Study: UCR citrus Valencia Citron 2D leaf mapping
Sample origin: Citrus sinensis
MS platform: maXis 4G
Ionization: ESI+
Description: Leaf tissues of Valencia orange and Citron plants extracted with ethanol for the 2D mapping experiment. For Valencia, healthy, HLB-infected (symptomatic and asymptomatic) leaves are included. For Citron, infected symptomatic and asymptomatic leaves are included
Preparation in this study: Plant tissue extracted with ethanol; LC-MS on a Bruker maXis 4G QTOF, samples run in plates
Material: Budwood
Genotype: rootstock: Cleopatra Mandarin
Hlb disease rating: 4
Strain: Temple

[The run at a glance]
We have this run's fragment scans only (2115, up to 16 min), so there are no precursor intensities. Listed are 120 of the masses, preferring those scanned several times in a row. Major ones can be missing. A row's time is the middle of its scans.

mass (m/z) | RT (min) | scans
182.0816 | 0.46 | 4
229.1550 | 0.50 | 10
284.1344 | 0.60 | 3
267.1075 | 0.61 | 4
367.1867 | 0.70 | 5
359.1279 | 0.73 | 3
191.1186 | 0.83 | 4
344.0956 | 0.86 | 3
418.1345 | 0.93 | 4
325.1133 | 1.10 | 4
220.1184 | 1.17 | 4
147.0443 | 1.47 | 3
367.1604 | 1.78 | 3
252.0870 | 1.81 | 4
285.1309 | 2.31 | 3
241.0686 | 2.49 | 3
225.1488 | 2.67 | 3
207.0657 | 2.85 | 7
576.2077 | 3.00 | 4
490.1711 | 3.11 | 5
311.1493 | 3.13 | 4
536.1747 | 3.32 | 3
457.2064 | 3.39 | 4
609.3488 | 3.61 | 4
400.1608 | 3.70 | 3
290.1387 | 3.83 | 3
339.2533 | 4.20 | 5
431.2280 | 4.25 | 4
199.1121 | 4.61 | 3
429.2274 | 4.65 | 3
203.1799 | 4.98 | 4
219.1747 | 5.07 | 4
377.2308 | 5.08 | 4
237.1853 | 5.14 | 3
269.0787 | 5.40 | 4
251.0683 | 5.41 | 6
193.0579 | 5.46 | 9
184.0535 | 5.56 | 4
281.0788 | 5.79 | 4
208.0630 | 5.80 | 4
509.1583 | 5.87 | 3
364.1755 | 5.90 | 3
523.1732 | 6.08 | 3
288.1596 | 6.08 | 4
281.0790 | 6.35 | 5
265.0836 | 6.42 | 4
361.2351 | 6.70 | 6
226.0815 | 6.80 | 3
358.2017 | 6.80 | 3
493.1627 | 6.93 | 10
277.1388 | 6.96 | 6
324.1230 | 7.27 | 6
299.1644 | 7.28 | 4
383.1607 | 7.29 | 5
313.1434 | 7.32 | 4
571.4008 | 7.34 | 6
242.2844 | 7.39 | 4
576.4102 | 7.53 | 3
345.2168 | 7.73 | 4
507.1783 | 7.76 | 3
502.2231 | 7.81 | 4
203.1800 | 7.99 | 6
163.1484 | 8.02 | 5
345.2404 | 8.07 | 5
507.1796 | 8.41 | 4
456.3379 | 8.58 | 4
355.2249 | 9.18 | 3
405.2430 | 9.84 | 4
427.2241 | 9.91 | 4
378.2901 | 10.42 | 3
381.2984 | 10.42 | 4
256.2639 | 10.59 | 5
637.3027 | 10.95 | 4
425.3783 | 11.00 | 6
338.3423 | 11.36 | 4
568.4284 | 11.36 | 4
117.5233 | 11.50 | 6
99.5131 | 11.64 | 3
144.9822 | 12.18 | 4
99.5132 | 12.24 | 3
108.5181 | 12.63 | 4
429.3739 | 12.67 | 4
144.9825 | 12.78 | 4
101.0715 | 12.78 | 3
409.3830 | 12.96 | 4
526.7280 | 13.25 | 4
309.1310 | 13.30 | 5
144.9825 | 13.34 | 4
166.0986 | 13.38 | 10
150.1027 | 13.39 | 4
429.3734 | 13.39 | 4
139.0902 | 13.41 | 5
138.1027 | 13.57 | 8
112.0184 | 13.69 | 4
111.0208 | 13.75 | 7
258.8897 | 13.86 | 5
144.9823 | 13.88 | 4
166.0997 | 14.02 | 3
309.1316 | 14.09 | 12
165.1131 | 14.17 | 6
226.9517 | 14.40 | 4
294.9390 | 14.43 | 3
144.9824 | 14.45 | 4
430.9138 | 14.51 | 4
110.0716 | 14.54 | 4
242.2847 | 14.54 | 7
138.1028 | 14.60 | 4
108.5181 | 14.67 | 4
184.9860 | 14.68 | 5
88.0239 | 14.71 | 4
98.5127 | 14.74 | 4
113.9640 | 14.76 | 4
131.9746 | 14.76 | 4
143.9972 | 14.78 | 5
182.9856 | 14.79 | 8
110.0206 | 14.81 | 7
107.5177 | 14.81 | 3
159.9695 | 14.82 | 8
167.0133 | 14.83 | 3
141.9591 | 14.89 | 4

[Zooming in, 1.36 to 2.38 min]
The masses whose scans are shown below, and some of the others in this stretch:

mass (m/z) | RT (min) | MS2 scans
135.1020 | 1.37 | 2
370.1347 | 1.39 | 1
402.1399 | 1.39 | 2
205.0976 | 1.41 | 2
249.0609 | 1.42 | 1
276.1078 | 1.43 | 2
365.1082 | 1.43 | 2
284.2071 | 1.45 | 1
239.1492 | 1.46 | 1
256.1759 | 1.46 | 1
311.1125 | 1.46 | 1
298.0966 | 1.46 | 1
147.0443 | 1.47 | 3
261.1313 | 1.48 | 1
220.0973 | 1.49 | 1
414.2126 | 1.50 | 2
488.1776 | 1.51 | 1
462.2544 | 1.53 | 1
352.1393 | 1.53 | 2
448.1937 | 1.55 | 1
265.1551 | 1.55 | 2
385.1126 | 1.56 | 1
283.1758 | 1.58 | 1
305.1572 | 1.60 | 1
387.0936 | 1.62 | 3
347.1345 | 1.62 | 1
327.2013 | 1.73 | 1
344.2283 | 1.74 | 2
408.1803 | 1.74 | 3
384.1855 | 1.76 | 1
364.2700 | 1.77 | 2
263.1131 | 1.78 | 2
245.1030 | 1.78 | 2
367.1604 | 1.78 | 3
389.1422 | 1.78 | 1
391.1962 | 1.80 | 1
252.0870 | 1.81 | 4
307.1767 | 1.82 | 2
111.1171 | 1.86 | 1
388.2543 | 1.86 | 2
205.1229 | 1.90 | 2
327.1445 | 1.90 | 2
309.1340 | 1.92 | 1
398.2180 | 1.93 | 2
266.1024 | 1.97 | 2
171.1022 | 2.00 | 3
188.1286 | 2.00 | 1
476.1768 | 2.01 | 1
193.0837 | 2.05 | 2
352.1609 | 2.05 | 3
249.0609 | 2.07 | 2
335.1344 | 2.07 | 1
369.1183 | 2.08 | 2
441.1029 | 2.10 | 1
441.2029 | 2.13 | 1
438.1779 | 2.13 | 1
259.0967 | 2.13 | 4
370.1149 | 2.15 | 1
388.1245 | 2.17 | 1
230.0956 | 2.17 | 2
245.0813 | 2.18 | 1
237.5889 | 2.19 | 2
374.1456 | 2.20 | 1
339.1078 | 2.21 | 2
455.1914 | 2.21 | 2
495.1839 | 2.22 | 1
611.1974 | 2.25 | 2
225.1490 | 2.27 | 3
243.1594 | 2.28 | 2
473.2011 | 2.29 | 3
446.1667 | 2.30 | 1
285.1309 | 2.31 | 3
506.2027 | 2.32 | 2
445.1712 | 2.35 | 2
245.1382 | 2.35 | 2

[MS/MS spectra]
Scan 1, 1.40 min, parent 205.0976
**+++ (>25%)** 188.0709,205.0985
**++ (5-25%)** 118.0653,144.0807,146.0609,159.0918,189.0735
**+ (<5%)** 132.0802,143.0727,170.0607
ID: [M+H]+ of Tryptophan (C11H12N2O2); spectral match. c1[nH]c2ccccc2c1CC(N)C(=O)O The spectrum does not separate it from O=C(O)CNCc1c[nH]c2ccccc12. Class: Organoheterocyclic compounds > Indoles and derivatives.
Peak formulas, by exact mass:
- m/z 118.0653 C8H8N+ (C3H5NO2 lost)
- m/z 144.0807 C10H10N+ (CH3NO2 lost)
- m/z 146.0609 C9H8NO+ (C2H5NO lost)
- m/z 159.0918 C10H11N2+ (CH2O2 lost)
- m/z 170.0607 C11H8NO+ (H2O + NH3 lost)
- m/z 188.0709 C11H10NO2+ (NH3 lost)
- m/z 205.0985 precursor

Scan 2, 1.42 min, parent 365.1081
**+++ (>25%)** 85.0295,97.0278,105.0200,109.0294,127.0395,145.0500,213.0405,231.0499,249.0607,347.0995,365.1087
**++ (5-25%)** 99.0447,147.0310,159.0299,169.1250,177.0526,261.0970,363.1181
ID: The ion is C14H21O11+.
Peak formulas, by exact mass:
- m/z 85.0295 C4H5O2+
- m/z 97.0278 C5H5O2+
- m/z 99.0447 C5H7O2+
- m/z 109.0294 C6H5O2+
- m/z 127.0395 C6H7O3+
- m/z 145.0500 C6H9O4+
- m/z 159.0299 C6H7O5+
- m/z 213.0405 C9H9O6+ (C5H12O5 lost)
- m/z 231.0499 C9H11O7+ (C5H10O4 lost)
- m/z 249.0607 C9H13O8+ (C5H8O3 lost)
- m/z 261.0970 C11H17O7+ (C3H4O4 lost)
- m/z 347.0995 C14H19O10+ (H2O lost)
- m/z 365.1087 precursor

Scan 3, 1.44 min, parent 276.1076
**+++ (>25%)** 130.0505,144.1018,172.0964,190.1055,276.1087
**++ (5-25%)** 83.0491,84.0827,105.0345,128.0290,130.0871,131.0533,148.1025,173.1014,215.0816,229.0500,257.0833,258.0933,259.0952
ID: The ion is C11H18NO7+.
Peak formulas, by exact mass:
- m/z 83.0491 C5H7O+ (C6H11NO6 lost)
- m/z 105.0345 C7H5O+
- m/z 130.0505 C5H8NO3+ (C6H10O4 lost)
- m/z 130.0871 C6H12NO2+ (C5H6O5 lost)
- m/z 144.1018 C7H14NO2+ (C4H4O5 lost)
- m/z 172.0964 C8H14NO3+ (C3H4O4 lost)
- m/z 276.1087 precursor

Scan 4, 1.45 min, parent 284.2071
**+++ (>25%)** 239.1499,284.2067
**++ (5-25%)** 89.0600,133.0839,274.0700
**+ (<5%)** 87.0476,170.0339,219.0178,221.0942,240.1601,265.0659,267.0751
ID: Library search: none. No formula scored well. Losses from the precursor: C2H7N to 239.1499.

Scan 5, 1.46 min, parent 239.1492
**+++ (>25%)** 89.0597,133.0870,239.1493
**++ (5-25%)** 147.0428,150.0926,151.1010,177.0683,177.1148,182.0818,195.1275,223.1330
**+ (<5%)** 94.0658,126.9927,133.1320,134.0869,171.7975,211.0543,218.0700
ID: [M+H]+ of C10H22O6; best candidate, uncertain: pentaethylene glycol, OCCOCCOCCOCCOCCO.
Possible structures for C10H22O6 [M+H]+ (probability):
- pentaethylene glycol, OCCOCCOCCOCCOCCO 52%
- something else 48%
Peak formulas, by exact mass:
- m/z 89.0597 C4H9O2+ (C6H14O4 lost)
- m/z 133.0870 C6H13O3+ (C4H10O3 lost)
- m/z 239.1493 precursor

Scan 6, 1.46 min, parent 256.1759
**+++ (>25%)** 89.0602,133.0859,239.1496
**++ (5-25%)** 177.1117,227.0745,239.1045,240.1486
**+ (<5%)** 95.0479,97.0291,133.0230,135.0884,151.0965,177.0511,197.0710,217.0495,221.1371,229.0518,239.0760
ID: Appears at about the same time as scan 5, and together they fit one molecule, C10H22O6, as [M+H]+ there and [M+NH4]+ here. So this ion is probably C10H26NO6+.
Peak formulas, by exact mass:
- m/z 89.0602 C4H9O2+
- m/z 133.0859 C6H13O3+
- m/z 239.1496 C10H23O6+ (NH3 lost)

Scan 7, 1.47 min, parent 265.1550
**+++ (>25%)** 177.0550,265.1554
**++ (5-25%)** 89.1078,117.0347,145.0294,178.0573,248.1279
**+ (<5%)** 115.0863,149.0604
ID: Level 2: Feruloylputrescine | C14H20N2O3 | [M+H]+ | COc1cc(C=CC(=O)NCCCCN)ccc1O. Compound class: Phenylpropanoids and polyketides / Cinnamic acids and derivatives.
Peak formulas, by exact mass:
- m/z 89.1078 C4H13N2+ (*NCCCCN)
- m/z 115.0863 C5H11N2O+ (*C(=O)NCCCCN)
- m/z 117.0347 C8H5O+ (C6H16N2O2 lost)
- m/z 145.0294 C9H5O2+
- m/z 149.0604 C9H9O2+ (*C=Cc1ccc(O)c(OC)c1)
- m/z 177.0550 C10H9O3+ feruloyl acylium
- m/z 248.1279 C14H18NO3+ (NH3 lost)
- m/z 265.1554 precursor

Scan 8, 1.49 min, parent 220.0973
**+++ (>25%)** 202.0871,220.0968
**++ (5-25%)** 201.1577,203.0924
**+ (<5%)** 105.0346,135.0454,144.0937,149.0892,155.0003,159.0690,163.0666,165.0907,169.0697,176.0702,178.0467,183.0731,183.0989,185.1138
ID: The ion is C12H14NO3+.
Peak formulas, by exact mass:
- m/z 135.0454 C8H7O2+ (C4H7NO lost)
- m/z 176.0702 C10H10NO2+ (C2H4O lost)
- m/z 202.0871 C12H12NO2+ (H2O lost)
- m/z 220.0968 precursor

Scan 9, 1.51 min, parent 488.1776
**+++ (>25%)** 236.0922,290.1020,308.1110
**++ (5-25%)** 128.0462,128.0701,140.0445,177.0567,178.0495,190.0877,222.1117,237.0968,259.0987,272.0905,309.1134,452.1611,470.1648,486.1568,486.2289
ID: The ion is C21H30NO12+.
Peak formulas, by exact mass:
- m/z 128.0701 C6H10NO2+
- m/z 178.0495 C9H8NO3+
- m/z 190.0877 C11H12NO2+
- m/z 236.0922 C12H14NO4+
- m/z 290.1020 C15H16NO5+ (C6H14O7 lost)

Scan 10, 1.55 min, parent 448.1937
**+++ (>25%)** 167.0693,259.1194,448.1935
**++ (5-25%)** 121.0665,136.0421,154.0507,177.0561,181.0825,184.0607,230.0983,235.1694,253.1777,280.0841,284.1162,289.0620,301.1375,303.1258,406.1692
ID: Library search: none. No formula scored well. Small ions: 154.0507 C7H8NO3+.

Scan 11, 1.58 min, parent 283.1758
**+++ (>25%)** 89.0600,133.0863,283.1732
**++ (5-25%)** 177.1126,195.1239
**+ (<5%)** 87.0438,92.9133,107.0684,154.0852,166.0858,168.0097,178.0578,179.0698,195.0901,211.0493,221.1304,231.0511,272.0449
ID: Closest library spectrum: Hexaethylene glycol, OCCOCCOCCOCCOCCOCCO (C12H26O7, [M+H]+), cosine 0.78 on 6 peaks; too weak to name it. Candidate ion formulas, none certain: C12H27O7+ 0.77. Top candidate: [M+H]+ of C12H26O7. Under C12H27O7+: assigned ions: 195.1239 C8H19O5+, 177.1126 C8H17O4+, 133.0863 C6H13O3+, 89.0600 C4H9O2+, 87.0438 C4H7O2+.

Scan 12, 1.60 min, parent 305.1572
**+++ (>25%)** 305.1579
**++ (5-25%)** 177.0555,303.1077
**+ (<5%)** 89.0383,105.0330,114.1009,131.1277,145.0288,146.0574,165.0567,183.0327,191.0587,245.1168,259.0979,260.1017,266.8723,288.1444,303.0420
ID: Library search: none. No formula scored well. Small ions: 89.0383 C7H5+.

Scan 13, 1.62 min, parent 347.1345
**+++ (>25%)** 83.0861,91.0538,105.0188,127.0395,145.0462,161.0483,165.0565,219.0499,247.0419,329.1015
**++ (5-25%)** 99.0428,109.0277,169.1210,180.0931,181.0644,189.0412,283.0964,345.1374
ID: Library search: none. No formula scored well. Small ions: 127.0395 C6H7O3+, 105.0188 C3H5O4+, 91.0538 C7H7+, 83.0861 C6H11+.

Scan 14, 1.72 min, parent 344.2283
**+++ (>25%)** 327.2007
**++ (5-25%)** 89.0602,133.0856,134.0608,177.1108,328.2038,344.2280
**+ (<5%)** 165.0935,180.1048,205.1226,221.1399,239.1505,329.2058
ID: Ion formula probably C14H34NO8+. Another ion of the same compound would help confirm this.

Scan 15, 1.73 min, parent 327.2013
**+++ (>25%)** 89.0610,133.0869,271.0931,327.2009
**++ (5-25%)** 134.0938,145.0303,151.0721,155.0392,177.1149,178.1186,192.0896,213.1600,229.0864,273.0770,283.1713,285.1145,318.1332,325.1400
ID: [M+H]+ of C14H30O8; best candidate, uncertain: heptaethylene glycol, OCCOCCOCCOCCOCCOCCOCCO.

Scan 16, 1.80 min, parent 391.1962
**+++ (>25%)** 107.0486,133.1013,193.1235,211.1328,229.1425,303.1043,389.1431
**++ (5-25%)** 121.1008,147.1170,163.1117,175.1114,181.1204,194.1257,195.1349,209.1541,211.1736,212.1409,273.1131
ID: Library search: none. No formula scored well. Losses from the precursor: C6H10O5 to 229.1425, C6H12O6 to 211.1328. Small ions: 147.1170 C11H15+, 133.1013 C10H13+, 121.1008 C9H13+.

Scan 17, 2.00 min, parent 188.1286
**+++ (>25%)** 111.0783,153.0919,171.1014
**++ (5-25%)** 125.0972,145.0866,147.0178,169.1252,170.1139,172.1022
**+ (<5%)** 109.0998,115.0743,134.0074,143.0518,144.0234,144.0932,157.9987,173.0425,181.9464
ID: The ion is C9H18NO3+.
Peak formulas, by exact mass:
- m/z 125.0972 C8H13O+ (CH5NO2 lost)
- m/z 145.0866 C7H13O3+ (C2H5N lost)
- m/z 153.0919 C9H13O2+ (H2O + NH3 lost)
- m/z 171.1014 C9H15O3+ (NH3 lost)

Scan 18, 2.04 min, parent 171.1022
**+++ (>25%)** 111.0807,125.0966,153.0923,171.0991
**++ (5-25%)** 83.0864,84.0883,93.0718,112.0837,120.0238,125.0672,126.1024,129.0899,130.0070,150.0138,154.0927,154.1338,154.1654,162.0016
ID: The ion is C9H15O3+. Another ion of the same compound would help confirm this.
Peak formulas, by exact mass:
- m/z 83.0864 C6H11+ (C3H4O3 lost)
- m/z 111.0807 C7H11O+ (C2H4O2 lost)
- m/z 125.0966 C8H13O+ (CH2O2 lost)
- m/z 153.0923 C9H13O2+ (H2O lost)

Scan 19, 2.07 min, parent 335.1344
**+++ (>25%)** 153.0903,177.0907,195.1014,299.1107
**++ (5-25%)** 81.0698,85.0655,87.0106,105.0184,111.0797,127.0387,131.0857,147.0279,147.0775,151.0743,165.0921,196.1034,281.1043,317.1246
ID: The ion is C14H23O9+. Another ion of the same compound would help confirm this.
Peak formulas, by exact mass:
- m/z 81.0698 C6H9+
- m/z 85.0655 C5H9O+
- m/z 105.0184 C3H5O4+
- m/z 127.0387 C6H7O3+
- m/z 131.0857 C10H11+
- m/z 165.0921 C10H13O2+ (C4H10O7 lost)
- m/z 177.0907 C11H13O2+
- m/z 195.1014 C11H15O3+ (C3H8O6 lost)
- m/z 317.1246 C14H21O8+ (H2O lost)

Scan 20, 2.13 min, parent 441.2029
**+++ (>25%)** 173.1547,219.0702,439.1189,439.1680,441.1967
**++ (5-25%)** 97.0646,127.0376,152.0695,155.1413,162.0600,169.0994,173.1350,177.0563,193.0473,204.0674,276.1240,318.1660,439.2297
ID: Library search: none. No formula scored well. Small ions: 173.1547 C10H21O2+.

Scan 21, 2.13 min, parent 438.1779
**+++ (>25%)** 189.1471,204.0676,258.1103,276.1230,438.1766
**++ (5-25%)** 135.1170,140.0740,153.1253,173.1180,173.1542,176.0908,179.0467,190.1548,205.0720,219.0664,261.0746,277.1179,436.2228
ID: Ion formula probably C21H28NO9+.

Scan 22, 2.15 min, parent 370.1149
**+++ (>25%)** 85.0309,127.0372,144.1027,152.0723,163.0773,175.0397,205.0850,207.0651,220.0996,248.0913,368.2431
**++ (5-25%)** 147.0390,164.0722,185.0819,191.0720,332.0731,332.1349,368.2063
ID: Ion formula probably C16H20NO9+. Another ion of the same compound would help confirm this.

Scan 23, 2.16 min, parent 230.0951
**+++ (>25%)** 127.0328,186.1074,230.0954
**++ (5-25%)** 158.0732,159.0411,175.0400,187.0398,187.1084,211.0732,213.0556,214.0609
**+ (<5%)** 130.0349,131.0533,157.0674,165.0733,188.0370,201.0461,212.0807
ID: The ion is C9H16N3O2S+. This scan alone may not settle the call.
Peak formulas, by exact mass:
- m/z 127.0328 C5H7N2S+ (C4H9NO2 lost)
- m/z 131.0533 C6H11OS+ (C3H5N3O lost)
- m/z 186.1074 C8H16N3S+ (CO2 lost)
- m/z 230.0954 precursor

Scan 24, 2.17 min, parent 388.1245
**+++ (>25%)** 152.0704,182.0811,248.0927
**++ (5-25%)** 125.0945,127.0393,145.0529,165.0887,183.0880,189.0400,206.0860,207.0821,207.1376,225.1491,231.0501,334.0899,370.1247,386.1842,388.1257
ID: C16H22NO10+; most likely C16H21NO10 as [M+H]+. No structure assigned.
Peak formulas, by exact mass:
- m/z 127.0393 C6H7O3+
- m/z 152.0704 C8H10NO2+
- m/z 182.0811 C9H12NO3+
- m/z 189.0400 C7H9O6+ (C9H13NO4 lost)
- m/z 207.0821 C15H11O+
- m/z 225.1491 C13H21O3+ (C3HNO7 lost)
- m/z 231.0501 C9H11O7+ (C7H11NO3 lost)
- m/z 248.0927 C13H14NO4+ (C3H8O6 lost)
- m/z 334.0899 C13H18O10+•
- m/z 388.1257 precursor

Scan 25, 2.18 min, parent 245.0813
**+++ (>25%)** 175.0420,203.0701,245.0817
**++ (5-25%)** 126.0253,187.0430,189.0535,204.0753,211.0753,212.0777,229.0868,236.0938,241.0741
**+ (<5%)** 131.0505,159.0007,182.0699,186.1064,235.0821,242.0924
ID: Ion formula probably C14H13O4+. This scan alone may not settle the call.
Possible structures (probability):
- Khellactone, CC1(C)Oc2ccc3ccc(=O)oc3c2C(O)C1O as [M+H-H2O]+ 18%
- Suberenone, COc1cc2oc(=O)ccc2cc1C=CC(C)=O as [M+H]+ 4%
- something else 78%
Peak formulas, by exact mass:
- m/z 203.0701 C12H11O3+ (C2H2O lost)
- m/z 245.0817 precursor

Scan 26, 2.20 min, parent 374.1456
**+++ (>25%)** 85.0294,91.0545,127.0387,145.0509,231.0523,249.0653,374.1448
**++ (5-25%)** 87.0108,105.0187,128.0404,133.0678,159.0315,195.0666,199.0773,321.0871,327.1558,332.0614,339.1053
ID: C16H24NO9+; most likely C16H20O9 as [M+NH4]+. No structure assigned.
Possible structures for C16H20O9 [M+NH4]+ (probability):
- O=C(O)CC(=O)OCC1OC(OCc2ccccc2)C(O)C(O)C1O 31%
- something else 69%
Peak formulas, by exact mass:
- m/z 85.0294 C4H5O2+
- m/z 91.0545 C7H7+
- m/z 105.0187 C3H5O4+
- m/z 127.0387 C6H7O3+
- m/z 145.0509 C6H9O4+
- m/z 159.0315 C9H5NO2+•
- m/z 195.0666 C10H11O4+ (C6H13NO5 lost)
- m/z 374.1448 precursor

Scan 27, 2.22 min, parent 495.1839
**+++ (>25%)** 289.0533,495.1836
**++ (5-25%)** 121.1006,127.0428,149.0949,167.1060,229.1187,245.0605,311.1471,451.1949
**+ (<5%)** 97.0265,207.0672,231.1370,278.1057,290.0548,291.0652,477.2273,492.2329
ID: C22H32NaO11+; most likely C22H32O11 as [M+Na]+. No structure assigned. This scan alone may not settle the call.
Peak formulas, by exact mass:
- m/z 97.0265 C3H6NaO2+
- m/z 121.1006 C9H13+
- m/z 149.0949 C8H14NaO+
- m/z 231.1370 C13H20NaO2+
- m/z 245.0605 C17H9O2+
- m/z 289.0533 C9H14NaO9+
- m/z 311.1471 C14H24NaO6+ (C8H8O5 lost)
- m/z 451.1949 C21H32NaO9+ (CO2 lost)
- m/z 495.1836 precursor

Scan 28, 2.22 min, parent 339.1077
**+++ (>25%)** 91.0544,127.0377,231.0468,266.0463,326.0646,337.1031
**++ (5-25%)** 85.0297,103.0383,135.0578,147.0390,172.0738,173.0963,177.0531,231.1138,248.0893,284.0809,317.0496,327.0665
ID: Comes out with scan 26, and the two masses fit one molecule, C16H20O9, as [M+NH4]+ there and [M+H-H2O]+ here. So this ion is probably C16H19O8+.

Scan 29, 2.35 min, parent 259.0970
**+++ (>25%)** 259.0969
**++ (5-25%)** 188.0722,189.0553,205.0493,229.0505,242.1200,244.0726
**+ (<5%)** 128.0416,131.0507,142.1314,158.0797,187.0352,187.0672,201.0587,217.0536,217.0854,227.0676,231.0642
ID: The ion is C15H15O4+.

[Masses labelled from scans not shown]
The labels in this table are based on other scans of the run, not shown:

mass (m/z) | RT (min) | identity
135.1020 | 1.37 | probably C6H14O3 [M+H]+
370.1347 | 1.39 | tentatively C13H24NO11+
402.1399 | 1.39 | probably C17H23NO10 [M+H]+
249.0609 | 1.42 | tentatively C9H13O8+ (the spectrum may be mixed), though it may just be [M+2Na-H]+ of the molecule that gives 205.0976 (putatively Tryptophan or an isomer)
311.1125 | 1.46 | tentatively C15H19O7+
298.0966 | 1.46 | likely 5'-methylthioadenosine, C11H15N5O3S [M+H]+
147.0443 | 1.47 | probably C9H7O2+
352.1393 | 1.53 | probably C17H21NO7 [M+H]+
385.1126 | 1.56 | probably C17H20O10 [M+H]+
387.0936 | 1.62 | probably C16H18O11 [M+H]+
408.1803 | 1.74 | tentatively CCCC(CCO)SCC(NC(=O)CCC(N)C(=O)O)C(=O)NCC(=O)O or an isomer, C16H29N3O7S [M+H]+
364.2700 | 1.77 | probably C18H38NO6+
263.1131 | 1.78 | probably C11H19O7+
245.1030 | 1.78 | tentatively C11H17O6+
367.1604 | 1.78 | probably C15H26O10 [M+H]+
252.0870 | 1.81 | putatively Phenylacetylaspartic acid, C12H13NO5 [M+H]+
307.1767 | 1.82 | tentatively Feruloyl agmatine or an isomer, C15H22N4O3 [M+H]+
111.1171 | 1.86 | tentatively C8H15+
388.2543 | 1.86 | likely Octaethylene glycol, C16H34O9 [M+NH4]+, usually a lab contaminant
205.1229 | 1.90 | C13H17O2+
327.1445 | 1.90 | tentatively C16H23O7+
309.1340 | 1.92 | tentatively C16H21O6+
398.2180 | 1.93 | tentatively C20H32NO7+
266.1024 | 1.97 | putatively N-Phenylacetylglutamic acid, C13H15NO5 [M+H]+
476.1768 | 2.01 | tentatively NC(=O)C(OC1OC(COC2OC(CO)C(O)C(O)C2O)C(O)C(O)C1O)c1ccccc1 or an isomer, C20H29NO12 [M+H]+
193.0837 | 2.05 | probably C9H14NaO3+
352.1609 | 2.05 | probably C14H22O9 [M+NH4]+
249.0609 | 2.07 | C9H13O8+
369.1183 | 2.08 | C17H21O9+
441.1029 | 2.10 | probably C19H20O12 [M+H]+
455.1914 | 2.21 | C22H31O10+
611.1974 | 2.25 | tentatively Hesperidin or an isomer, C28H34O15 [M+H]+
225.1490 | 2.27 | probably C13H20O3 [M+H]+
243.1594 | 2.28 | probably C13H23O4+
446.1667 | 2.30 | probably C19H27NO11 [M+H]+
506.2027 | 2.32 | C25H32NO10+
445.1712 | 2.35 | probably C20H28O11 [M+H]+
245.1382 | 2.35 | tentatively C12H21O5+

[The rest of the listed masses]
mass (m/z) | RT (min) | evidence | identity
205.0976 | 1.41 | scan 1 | putatively Tryptophan or an isomer, C11H12N2O2 [M+H]+
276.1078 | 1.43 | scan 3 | C11H18NO7+
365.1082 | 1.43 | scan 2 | C14H21O11+
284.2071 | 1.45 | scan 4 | unknown
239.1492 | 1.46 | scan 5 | tentatively pentaethylene glycol, C10H22O6 [M+H]+, usually a lab contaminant
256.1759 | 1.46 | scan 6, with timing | probably [M+NH4]+ of the molecule that gives 239.1492 (tentatively pentaethylene glycol), usually a lab contaminant
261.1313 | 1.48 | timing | probably [M+Na]+ of the molecule that gives 239.1492 (tentatively pentaethylene glycol), usually a lab contaminant
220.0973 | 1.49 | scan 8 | C12H14NO3+
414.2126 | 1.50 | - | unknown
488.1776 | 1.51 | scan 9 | C21H30NO12+
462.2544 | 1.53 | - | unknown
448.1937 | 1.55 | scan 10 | unknown
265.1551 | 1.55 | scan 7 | putatively Feruloylputrescine, C14H20N2O3 [M+H]+
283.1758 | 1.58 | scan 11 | unknown
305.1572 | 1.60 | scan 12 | unknown
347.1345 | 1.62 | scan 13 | unknown
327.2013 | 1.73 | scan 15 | tentatively heptaethylene glycol, C14H30O8 [M+H]+, usually a lab contaminant
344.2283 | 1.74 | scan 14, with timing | probably [M+NH4]+ of the molecule that gives 327.2013 (tentatively heptaethylene glycol), usually a lab contaminant
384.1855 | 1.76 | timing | probably [M+NH4]+ of the molecule that gives 367.1604 (C15H26O10)
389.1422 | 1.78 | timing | probably [M+Na]+ of the molecule that gives 367.1604 (C15H26O10)
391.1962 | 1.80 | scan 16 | unknown
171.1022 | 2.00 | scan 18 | probably C9H15O3+
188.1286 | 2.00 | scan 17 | C9H18NO3+
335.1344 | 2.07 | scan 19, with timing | probably [M+H]+ of the molecule that gives 352.1609 (C14H22O9)
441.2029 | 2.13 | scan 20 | unknown
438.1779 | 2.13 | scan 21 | tentatively C21H28NO9+
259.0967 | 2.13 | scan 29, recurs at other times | probably C15H15O4+ (perhaps background, or a peak's tail)
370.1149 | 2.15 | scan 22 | tentatively C16H20NO9+
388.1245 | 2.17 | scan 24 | probably C16H21NO10 [M+H]+
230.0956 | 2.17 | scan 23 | probably C9H16N3O2S+
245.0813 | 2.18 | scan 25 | tentatively C14H13O4+
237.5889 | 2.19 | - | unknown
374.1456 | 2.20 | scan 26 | probably C16H20O9 [M+NH4]+
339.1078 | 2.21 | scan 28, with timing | probably [M+H-H2O]+ of the molecule that gives 374.1456 (C16H20O9)
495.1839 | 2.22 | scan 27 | probably C22H32O11 [M+Na]+
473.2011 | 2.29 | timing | probably [M+H]+ of the molecule that gives 495.1839 (C22H32O11)
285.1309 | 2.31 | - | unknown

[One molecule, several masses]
- At 1.46 min, 3 masses probably come from one molecule, tentatively pentaethylene glycol (C10H22O6), usually a lab contaminant: 239.1492 [M+H]+, 261.1313 [M+Na]+ and 256.1759 [M+NH4]+.
- At 1.73 min, 2 masses probably come from one molecule, tentatively heptaethylene glycol (C14H30O8), usually a lab contaminant: 327.2013 [M+H]+ and 344.2283 [M+NH4]+.
- At 1.78 min, 3 masses probably come from one molecule, C15H26O10: 367.1604 [M+H]+, 389.1422 [M+Na]+ and 384.1855 [M+NH4]+.
- At 2.05 min, 2 masses probably come from one molecule, C14H22O9: 352.1609 [M+NH4]+ and 335.1344 [M+H]+.
- At 2.20 min, 2 masses probably come from one molecule, C16H20O9: 374.1456 [M+NH4]+ and 339.1078 [M+H-H2O]+.
- At 2.22 min, 2 masses probably come from one molecule, C22H32O11: 495.1839 [M+Na]+ and 473.2011 [M+H]+.